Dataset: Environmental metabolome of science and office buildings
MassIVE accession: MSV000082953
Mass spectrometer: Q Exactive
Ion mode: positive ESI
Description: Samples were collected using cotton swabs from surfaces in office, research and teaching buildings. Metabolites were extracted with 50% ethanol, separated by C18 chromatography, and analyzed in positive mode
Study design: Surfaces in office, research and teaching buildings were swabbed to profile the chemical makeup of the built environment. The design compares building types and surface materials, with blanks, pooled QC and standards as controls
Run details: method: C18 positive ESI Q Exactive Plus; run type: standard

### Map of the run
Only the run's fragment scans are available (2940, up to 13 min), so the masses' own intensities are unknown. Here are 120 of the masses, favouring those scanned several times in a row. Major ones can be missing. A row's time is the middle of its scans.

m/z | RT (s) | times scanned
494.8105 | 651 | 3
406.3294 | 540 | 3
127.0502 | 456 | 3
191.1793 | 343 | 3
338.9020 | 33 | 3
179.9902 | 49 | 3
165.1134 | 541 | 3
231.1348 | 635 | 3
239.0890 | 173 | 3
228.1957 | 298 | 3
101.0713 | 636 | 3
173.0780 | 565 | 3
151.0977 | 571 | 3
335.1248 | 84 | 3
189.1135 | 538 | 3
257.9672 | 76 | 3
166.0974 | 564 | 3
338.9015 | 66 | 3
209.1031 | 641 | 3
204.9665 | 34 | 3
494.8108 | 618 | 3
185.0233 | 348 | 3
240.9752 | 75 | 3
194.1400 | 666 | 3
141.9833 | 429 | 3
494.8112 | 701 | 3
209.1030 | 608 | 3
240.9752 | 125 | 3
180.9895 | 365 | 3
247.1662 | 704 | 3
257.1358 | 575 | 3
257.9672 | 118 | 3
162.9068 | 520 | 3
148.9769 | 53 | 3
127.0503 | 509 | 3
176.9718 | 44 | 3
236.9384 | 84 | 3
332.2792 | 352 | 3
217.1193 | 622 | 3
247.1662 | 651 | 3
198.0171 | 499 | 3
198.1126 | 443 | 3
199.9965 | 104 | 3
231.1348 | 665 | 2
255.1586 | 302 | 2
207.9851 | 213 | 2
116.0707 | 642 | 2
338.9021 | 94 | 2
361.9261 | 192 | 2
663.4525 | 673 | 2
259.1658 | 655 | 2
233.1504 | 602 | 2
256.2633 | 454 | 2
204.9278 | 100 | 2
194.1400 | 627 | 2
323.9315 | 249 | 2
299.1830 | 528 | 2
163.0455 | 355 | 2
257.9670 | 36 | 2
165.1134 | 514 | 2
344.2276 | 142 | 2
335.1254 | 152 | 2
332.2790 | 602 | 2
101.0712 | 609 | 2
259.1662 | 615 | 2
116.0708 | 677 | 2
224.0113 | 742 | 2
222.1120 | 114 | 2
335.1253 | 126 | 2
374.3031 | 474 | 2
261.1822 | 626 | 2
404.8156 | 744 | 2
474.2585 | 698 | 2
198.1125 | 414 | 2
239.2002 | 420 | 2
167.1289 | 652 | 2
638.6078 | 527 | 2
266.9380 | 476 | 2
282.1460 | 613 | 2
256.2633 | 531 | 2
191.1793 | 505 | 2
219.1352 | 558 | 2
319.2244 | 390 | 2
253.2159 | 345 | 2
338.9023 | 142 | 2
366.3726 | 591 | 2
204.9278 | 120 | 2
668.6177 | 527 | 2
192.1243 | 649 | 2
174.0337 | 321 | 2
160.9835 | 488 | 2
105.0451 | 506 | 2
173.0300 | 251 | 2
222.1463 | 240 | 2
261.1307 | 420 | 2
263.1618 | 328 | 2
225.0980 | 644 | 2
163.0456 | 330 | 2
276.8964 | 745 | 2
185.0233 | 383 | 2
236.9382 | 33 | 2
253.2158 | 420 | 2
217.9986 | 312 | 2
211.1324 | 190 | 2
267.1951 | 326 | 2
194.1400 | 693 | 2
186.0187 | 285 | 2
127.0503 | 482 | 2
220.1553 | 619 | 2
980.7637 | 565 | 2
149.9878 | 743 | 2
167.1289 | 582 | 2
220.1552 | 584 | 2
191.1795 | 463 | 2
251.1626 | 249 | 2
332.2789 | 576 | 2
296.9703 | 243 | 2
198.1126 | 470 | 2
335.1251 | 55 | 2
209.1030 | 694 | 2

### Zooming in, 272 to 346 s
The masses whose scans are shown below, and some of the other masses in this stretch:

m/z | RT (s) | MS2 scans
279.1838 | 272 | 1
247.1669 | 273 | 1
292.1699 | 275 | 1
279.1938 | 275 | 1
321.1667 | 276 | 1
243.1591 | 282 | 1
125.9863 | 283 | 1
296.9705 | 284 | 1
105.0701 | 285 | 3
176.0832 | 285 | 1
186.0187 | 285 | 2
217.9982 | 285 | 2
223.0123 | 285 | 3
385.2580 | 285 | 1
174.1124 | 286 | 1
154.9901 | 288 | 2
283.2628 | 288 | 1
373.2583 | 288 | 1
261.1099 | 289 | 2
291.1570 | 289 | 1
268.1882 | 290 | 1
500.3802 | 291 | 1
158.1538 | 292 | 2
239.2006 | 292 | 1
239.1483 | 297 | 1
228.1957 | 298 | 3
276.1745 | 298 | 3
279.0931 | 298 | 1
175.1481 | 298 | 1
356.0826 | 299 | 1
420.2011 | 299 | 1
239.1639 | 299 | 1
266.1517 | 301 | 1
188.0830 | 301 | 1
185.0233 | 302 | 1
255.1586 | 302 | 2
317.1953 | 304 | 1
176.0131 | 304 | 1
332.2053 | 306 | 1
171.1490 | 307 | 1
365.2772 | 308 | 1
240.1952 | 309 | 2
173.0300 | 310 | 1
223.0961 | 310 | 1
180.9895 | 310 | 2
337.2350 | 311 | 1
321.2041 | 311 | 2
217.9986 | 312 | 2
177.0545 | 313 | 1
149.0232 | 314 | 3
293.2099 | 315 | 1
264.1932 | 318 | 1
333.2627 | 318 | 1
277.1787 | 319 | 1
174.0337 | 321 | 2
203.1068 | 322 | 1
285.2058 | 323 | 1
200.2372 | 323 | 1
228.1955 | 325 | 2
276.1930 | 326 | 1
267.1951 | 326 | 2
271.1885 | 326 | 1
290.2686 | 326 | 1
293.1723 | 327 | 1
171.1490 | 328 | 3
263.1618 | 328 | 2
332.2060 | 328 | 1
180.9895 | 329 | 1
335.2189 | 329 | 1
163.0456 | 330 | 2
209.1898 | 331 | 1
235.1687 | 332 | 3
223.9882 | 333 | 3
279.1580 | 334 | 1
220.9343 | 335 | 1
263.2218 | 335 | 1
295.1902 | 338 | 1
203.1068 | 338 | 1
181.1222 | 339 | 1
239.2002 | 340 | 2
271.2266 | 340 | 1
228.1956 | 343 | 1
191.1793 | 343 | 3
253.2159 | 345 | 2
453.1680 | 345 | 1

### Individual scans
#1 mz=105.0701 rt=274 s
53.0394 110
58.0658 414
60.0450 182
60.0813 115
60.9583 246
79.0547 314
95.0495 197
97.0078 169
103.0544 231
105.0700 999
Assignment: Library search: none. Formula: undetermined. Fragments with one fitting formula: 103.0544 C8H7+, 79.0547 C6H7+, 53.0394 C4H5+.

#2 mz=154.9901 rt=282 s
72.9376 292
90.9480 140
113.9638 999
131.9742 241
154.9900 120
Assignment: Likely inorganic or metal-containing ion.

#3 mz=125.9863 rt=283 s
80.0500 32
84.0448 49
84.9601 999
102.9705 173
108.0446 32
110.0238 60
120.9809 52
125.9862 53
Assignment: Likely calcium adduct ion: CaC3H4NO2+.

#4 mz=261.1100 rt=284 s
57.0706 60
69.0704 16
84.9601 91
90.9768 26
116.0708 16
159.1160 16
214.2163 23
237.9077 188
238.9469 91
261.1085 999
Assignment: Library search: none. Formula: undetermined. Fragments with one fitting formula: 116.0708 C5H10NO2+, 69.0704 C5H9+, 57.0706 C4H9+.

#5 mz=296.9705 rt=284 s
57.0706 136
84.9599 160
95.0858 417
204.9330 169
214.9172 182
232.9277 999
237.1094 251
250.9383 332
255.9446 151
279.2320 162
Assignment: Likely inorganic or metal-containing ion. This scan alone may not settle the call.

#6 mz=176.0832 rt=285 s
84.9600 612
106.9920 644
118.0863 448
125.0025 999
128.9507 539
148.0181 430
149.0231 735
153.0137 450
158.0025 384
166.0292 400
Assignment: Likely calcium adduct ion: CaC5H16N2O2+.

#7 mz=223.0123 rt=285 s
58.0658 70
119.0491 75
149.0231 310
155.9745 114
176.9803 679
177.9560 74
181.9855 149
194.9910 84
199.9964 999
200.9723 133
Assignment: Likely inorganic or metal-containing ion. This scan alone may not settle the call.

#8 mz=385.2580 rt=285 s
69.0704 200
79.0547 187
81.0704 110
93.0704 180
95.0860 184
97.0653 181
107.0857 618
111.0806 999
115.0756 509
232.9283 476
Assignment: Ion formula probably C21H37O6+.
Peak formulas, by exact mass:
115.0756 = C6H11O2+
111.0806 = C7H11O+
107.0857 = C8H11+
97.0653 = C6H9O+
95.0860 = C7H11+
93.0704 = C7H9+
81.0704 = C6H9+
79.0547 = C6H7+
69.0704 = C5H9+

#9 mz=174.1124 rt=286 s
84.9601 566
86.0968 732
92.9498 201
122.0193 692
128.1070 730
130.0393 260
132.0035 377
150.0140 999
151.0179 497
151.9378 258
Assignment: C8H16NO3+; most likely C8H15NO3 as [M+H]+. No structure assigned. Much of the strong signal is not assigned to this ion.

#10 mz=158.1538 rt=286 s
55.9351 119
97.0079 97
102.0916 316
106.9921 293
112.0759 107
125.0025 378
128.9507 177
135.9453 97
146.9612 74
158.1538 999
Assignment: Ion formula probably C9H20NO+.

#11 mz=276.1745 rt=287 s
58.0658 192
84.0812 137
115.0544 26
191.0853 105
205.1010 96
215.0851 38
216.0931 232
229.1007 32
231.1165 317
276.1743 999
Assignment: C20H22N+; most likely C20H21N as [M+H]+. No structure assigned. Class: Dibenzocycloheptenes.
Peak formulas, by exact mass:
276.1743 = C20H22N+ precursor
231.1165 = C18H15+ loss of C2H7N
216.0931 = C17H12+•
205.1010 = C16H13+ loss of C4H9N
191.0853 = C15H11+ loss of C5H11N
115.0544 = C9H7+
84.0812 = C5H10N+
58.0658 = C3H8N+
Ranked candidates for C20H21N [M+H]+:
cyclobenzaprine, CN(C)CCC=C1c2ccccc2C=Cc2ccccc21 47%
CN(C)CCC=C1C=c2ccccc2=Cc2ccccc21 6%
other 47%

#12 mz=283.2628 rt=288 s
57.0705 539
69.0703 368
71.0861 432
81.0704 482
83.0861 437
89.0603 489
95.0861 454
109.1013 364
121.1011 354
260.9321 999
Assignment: The ion is C18H35O2+.
Peak formulas, by exact mass:
121.1011 = C9H13+
109.1013 = C8H13+
95.0861 = C7H11+
83.0861 = C6H11+
81.0704 = C6H9+
71.0861 = C5H11+
69.0703 = C5H9+
57.0705 = C4H9+

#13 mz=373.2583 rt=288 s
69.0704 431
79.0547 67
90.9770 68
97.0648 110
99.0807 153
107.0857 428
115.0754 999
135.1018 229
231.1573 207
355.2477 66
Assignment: C20H37O6+; most likely C20H36O6 as [M+H]+. No structure assigned. Class: Fatty Acyls.
Peak formulas, by exact mass:
355.2477 = C20H35O5+ loss of H2O
135.1018 = C6H15O3+
115.0754 = C6H11O2+
107.0857 = C8H11+
99.0807 = C6H11O+
97.0648 = C6H9O+
79.0547 = C6H7+
69.0704 = C5H9+

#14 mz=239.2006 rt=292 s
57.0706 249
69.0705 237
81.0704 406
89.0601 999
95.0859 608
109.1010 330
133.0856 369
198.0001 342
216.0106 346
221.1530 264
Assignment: C15H27O2+; most likely C15H26O2 as [M+H]+. No structure assigned.
Peak formulas, by exact mass:
109.1010 = C8H13+
95.0859 = C7H11+
81.0704 = C6H9+
69.0705 = C5H9+
57.0706 = C4H9+

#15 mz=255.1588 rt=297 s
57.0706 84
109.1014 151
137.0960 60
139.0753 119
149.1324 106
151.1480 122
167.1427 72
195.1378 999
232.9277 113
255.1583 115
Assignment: C14H23O4+; most likely C14H22O4 as [M+H]+. No structure assigned.
Peak formulas, by exact mass:
255.1583 = C14H23O4+ precursor
195.1378 = C12H19O2+ loss of C2H4O2
167.1427 = C11H19O+ loss of C3H4O3
151.1480 = C11H19+
149.1324 = C11H17+
139.0753 = C8H11O2+
137.0960 = C9H13O+
109.1014 = C8H13+
57.0706 = C4H9+

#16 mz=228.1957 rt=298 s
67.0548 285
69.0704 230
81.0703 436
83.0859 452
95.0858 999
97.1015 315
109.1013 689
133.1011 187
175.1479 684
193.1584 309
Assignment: The ion is C13H26NO2+.
Peak formulas, by exact mass:
193.1584 = C13H21O+ loss of H2O + NH3
175.1479 = C13H19+ loss of 2 H2O + NH3
133.1011 = C10H13+
109.1013 = C8H13+
97.1015 = C7H13+
95.0858 = C7H11+
83.0859 = C6H11+
81.0703 = C6H9+
69.0704 = C5H9+
67.0548 = C5H7+

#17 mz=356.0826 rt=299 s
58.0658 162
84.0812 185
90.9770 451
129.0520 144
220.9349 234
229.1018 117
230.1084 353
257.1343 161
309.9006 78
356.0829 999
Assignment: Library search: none. Formula: undetermined. Fragments with one fitting formula: 84.0812 C5H10N+, 58.0658 C3H8N+. Possible markers: 84.0812 (lysine or pipecolate immonium).

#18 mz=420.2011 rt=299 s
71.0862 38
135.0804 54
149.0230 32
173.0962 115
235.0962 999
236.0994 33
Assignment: C22H30NO7+; most likely C22H26O7 as [M+NH4]+. No structure assigned. Class: Benzene and substituted derivatives.
Peak formulas, by exact mass:
235.0962 = C13H15O4+
173.0962 = C12H13O+
135.0804 = C9H11O+
Ranked candidates for C22H26O7 [M+NH4]+:
CC(C)(c1ccc(OCC(O)CO)cc1)c1ccc(OCC2COC(=O)O2)cc1 (in silico) 21%
other 79%

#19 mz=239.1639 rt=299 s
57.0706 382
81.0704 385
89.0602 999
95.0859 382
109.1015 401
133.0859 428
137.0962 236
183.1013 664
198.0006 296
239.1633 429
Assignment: The ion is C14H23O3+.
Peak formulas, by exact mass:
239.1633 = C14H23O3+ precursor
183.1013 = C10H15O3+ loss of C4H8
137.0962 = C9H13O+
109.1015 = C8H13+
95.0859 = C7H11+
81.0704 = C6H9+
57.0706 = C4H9+

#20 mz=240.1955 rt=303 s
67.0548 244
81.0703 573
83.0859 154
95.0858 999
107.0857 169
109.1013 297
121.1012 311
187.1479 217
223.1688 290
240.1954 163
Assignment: The ion is C14H26NO2+.
Peak formulas, by exact mass:
240.1954 = C14H26NO2+ precursor
223.1688 = C14H23O2+ loss of NH3
187.1479 = C14H19+ loss of 2 H2O + NH3
121.1012 = C9H13+
109.1013 = C8H13+
107.0857 = C8H11+
95.0858 = C7H11+
83.0859 = C6H11+
81.0703 = C6H9+
67.0548 = C5H7+

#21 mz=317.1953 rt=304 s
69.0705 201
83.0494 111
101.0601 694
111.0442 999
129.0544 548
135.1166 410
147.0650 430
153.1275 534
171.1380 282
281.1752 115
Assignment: C16H29O6+; most likely C16H28O6 as [M+H]+. No structure assigned.
Peak formulas, by exact mass:
281.1752 = C16H25O4+ loss of 2 H2O
171.1380 = C10H19O2+
153.1275 = C10H17O+
147.0650 = C6H11O4+
135.1166 = C10H15+
129.0544 = C6H9O3+
111.0442 = C6H7O2+
101.0601 = C5H9O2+
83.0494 = C5H7O+
69.0705 = C5H9+

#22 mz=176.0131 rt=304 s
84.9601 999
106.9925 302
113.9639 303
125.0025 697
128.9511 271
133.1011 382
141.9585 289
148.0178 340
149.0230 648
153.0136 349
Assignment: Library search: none. Formula: undetermined. Neutral losses: CO to 148.0178.

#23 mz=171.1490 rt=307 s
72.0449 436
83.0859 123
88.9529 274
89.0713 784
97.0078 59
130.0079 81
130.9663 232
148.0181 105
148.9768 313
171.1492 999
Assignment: The ion is C9H19N2O+.
Peak formulas, by exact mass:
171.1492 = C9H19N2O+ precursor
89.0713 = C3H9N2O+ loss of C6H10
83.0859 = C6H11+ loss of C3H8N2O
72.0449 = C3H6NO+ loss of C6H13N
Ranked candidates for C9H18N2O [M+H]+:
3-Cyclohexyl-1,1-dimethylurea, CN(C)C(=O)NC1CCCCC1 37%
other 63%

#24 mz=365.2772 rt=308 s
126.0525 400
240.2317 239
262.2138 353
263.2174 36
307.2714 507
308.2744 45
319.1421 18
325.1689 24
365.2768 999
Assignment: Lauramidopropyl betaine, CCCCCCCCCCCC(=O)NCCC[N+](C)(C)CC(=O)[O-] or a close isomer (C19H38N2O3, [M+Na]+).
Peak formulas, by exact mass:
365.2768 = C19H38N2NaO3+ precursor
307.2714 = C17H36N2NaO+ loss of C2H2O2
262.2138 = C15H29NNaO+
240.2317 = C15H30NO+
126.0525 = C4H9NNaO2+

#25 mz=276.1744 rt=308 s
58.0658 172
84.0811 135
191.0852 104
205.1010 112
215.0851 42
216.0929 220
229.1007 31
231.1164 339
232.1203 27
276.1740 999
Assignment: C20H22N+; most likely C20H21N as [M+H]+. No structure assigned.
Peak formulas, by exact mass:
276.1740 = C20H22N+ precursor
231.1164 = C18H15+ loss of C2H7N
216.0929 = C17H12+•
205.1010 = C16H13+ loss of C4H9N
191.0852 = C15H11+ loss of C5H11N
84.0811 = C5H10N+
58.0658 = C3H8N+
Ranked candidates for C20H21N [M+H]+:
cyclobenzaprine, CN(C)CCC=C1c2ccccc2C=Cc2ccccc21 47%
CN(C)CCC=C1C=c2ccccc2=Cc2ccccc21 6%
other 47%

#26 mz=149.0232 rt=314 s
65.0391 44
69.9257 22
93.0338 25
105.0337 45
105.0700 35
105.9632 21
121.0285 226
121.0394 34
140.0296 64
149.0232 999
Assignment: The ion is C8H5O3+. Possibly formed in the source.
Peak formulas, by exact mass:
149.0232 = C8H5O3+ precursor
121.0285 = C7H5O2+ loss of CO
105.0337 = C7H5O+ loss of CO2
93.0338 = C6H5O+ loss of C2O2
65.0391 = C5H5+ loss of C3O3

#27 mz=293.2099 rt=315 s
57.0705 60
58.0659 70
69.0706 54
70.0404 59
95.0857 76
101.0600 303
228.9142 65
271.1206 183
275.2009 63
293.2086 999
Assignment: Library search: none. Formula: undetermined. Neutral losses: H2O to 275.2009. Fragments with one fitting formula: 101.0600 C5H9O2+, 95.0857 C7H11+, 69.0706 C5H9+, 58.0659 C3H8N+, 57.0705 C4H9+.

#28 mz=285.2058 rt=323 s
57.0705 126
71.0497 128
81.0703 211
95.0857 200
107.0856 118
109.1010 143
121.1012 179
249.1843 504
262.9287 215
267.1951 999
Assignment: C16H29O4+; most likely C16H28O4 as [M+H]+. No structure assigned.
Peak formulas, by exact mass:
267.1951 = C16H27O3+ loss of H2O
249.1843 = C16H25O2+ loss of 2 H2O
121.1012 = C9H13+
109.1010 = C8H13+
107.0856 = C8H11+
95.0857 = C7H11+
81.0703 = C6H9+
71.0497 = C4H7O+
57.0705 = C4H9+

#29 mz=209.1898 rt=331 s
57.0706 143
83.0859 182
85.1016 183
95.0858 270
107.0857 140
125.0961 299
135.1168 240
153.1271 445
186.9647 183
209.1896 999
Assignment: The ion is C14H25O+.
Peak formulas, by exact mass:
209.1896 = C14H25O+ precursor
153.1271 = C10H17O+ loss of C4H8
135.1168 = C10H15+ loss of C4H10O
125.0961 = C8H13O+ loss of C6H12
107.0857 = C8H11+
95.0858 = C7H11+
85.1016 = C6H13+
83.0859 = C6H11+
57.0706 = C4H9+

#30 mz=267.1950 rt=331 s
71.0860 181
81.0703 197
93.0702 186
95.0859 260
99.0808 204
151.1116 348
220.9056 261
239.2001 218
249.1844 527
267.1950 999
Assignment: Elutes with scan 28, and the two masses fit one molecule, C16H28O4, as [M+H]+ there and [M+H-H2O]+ here. So this ion is probably C16H27O3+.
Peak formulas, by exact mass:
267.1950 = C16H27O3+ precursor
249.1844 = C16H25O2+ loss of H2O
239.2001 = C15H27O2+ loss of CO
151.1116 = C10H15O+
99.0808 = C6H11O+
95.0859 = C7H11+
93.0702 = C7H9+
81.0703 = C6H9+
71.0860 = C5H11+

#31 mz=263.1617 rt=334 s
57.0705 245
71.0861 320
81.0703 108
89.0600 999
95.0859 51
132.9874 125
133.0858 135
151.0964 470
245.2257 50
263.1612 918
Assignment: The ion is C14H24NaO3+. This ion alone may not settle the call.
Peak formulas, by exact mass:
263.1612 = C14H24NaO3+ precursor
95.0859 = C7H11+
81.0703 = C6H9+
71.0861 = C5H11+
57.0705 = C4H9+

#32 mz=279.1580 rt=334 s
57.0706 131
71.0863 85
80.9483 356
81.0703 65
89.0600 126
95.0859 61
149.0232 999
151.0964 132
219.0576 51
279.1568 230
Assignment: C16H23O4+; most likely C16H22O4 as [M+H]+. No structure assigned. Class: Benzene and substituted derivatives.
Peak formulas, by exact mass:
279.1568 = C16H23O4+ precursor
151.0964 = C6H15O4+
149.0232 = C8H5O3+
95.0859 = C7H11+
81.0703 = C6H9+
71.0863 = C5H11+
57.0706 = C4H9+
Ranked candidates for C16H22O4 [M+H]+:
Dibutyl phthalate, CCCCOC(=O)c1ccccc1C(=O)OCCCC 13%
Diisobutyl phthalate, CC(C)COC(=O)c1ccccc1C(=O)OCC(C)C 5%
O=C1CCC2(CC1)OOC1(O2)C2CC3CC(C2)CC1C3 4%
MEHP, CCCCC(CC)COC(=O)c1ccccc1C(=O)O 3%
other 75%

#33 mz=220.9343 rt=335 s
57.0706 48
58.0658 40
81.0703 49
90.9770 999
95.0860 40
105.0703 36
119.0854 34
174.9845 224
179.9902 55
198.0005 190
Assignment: Likely inorganic or metal-containing ion.

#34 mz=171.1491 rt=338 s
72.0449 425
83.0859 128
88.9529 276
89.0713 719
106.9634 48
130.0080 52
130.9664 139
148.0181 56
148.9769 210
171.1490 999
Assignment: The ion is C9H19N2O+.
Peak formulas, by exact mass:
171.1490 = C9H19N2O+ precursor
89.0713 = C3H9N2O+ loss of C6H10
83.0859 = C6H11+ loss of C3H8N2O
72.0449 = C3H6NO+ loss of C6H13N
Ranked candidates for C9H18N2O [M+H]+:
3-Cyclohexyl-1,1-dimethylurea, CN(C)C(=O)NC1CCCCC1 37%
other 63%

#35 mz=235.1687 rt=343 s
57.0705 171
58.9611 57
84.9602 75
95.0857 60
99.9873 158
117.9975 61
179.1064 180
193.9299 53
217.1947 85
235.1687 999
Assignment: C15H23O2+; most likely C15H22O2 as [M+H]+. No structure assigned.
Peak formulas, by exact mass:
235.1687 = C15H23O2+ precursor
179.1064 = C11H15O2+ loss of C4H8
95.0857 = C7H11+
57.0705 = C4H9+

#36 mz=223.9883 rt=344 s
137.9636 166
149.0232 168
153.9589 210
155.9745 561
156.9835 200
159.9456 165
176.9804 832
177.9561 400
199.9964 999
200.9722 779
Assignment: Likely inorganic or metal-containing ion.

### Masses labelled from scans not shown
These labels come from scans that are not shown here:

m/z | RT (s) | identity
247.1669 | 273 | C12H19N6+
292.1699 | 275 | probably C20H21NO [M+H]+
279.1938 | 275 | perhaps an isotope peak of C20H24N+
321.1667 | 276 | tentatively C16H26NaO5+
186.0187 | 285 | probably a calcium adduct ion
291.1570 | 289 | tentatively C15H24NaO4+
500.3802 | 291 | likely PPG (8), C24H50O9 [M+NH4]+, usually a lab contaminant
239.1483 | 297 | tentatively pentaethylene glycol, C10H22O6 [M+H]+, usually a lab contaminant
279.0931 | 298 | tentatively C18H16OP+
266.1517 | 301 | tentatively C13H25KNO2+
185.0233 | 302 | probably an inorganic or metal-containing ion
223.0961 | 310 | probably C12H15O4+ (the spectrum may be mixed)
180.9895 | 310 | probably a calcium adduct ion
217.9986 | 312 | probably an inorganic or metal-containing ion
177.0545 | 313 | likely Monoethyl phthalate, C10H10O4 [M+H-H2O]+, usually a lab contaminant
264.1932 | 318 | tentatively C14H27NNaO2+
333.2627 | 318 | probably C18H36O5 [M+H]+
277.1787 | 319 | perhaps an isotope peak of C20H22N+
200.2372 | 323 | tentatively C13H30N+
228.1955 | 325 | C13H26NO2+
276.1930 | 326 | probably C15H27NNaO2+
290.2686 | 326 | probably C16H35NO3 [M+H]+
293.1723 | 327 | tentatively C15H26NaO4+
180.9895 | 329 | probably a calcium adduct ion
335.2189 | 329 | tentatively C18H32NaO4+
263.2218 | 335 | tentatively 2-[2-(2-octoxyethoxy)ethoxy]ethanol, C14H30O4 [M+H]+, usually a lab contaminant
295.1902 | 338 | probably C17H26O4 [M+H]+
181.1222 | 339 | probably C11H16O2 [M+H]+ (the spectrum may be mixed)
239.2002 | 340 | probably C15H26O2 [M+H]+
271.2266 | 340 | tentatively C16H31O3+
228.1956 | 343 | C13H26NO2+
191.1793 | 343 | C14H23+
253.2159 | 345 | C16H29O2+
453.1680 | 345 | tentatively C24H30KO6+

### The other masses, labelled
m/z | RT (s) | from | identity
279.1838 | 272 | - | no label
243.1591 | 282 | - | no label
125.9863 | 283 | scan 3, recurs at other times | probably a calcium adduct ion (perhaps background, or a peak's tail)
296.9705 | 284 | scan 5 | probably an inorganic or metal-containing ion
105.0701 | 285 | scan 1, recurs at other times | no label (perhaps background, or a peak's tail)
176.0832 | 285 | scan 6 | probably a calcium adduct ion
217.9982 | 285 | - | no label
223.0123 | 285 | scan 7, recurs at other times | probably an inorganic or metal-containing ion (perhaps background, or a peak's tail)
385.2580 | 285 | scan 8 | tentatively C21H37O6+
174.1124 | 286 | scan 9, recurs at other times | probably C8H15NO3 [M+H]+ (the spectrum may be mixed) (perhaps background, or a peak's tail)
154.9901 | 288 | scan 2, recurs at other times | probably an inorganic or metal-containing ion (perhaps background, or a peak's tail)
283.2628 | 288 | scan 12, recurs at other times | C18H35O2+ (perhaps background, or a peak's tail)
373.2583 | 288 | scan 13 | probably C20H36O6 [M+H]+
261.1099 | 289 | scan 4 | no label
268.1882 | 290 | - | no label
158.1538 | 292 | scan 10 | tentatively C9H20NO+
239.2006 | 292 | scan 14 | probably C15H26O2 [M+H]+
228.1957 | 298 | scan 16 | C13H26NO2+
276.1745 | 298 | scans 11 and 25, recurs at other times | probably C20H21N [M+H]+ (perhaps background, or a peak's tail)
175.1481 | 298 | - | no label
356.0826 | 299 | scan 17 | no label
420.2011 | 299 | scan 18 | probably C22H26O7 [M+NH4]+
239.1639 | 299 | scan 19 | C14H23O3+
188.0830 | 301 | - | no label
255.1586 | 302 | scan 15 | probably C14H22O4 [M+H]+
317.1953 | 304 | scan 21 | probably C16H28O6 [M+H]+
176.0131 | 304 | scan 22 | no label
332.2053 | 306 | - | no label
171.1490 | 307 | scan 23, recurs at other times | C9H19N2O+ (perhaps background, or a peak's tail)
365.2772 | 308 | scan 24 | Lauramidopropyl betaine or an isomer, C19H38N2O3 [M+Na]+, usually a lab contaminant
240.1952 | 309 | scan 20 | C14H26NO2+
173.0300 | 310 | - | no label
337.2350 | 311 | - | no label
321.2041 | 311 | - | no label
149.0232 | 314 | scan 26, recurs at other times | C8H5O3+ (perhaps background, or a peak's tail)
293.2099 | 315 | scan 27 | no label
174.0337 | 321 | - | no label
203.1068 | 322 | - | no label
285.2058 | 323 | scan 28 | probably C16H28O4 [M+H]+
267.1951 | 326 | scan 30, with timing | probably [M+H-H2O]+ of the molecule that gives 285.2058 (C16H28O4)
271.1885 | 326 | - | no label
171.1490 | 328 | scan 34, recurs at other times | C9H19N2O+ (perhaps background, or a peak's tail)
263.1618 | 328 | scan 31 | probably C14H24NaO3+
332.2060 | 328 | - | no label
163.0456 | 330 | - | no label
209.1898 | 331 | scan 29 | C14H25O+
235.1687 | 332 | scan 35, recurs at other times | probably C15H22O2 [M+H]+ (perhaps background, or a peak's tail)
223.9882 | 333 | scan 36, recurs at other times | probably an inorganic or metal-containing ion (perhaps background, or a peak's tail)
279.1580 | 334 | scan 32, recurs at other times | probably C16H22O4 [M+H]+ (perhaps background, or a peak's tail)
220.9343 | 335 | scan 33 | probably an inorganic or metal-containing ion
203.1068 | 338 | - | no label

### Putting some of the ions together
- At 323 s, 2 masses probably come from one molecule, C16H28O4: 285.2058 [M+H]+ and 267.1951 [M+H-H2O]+.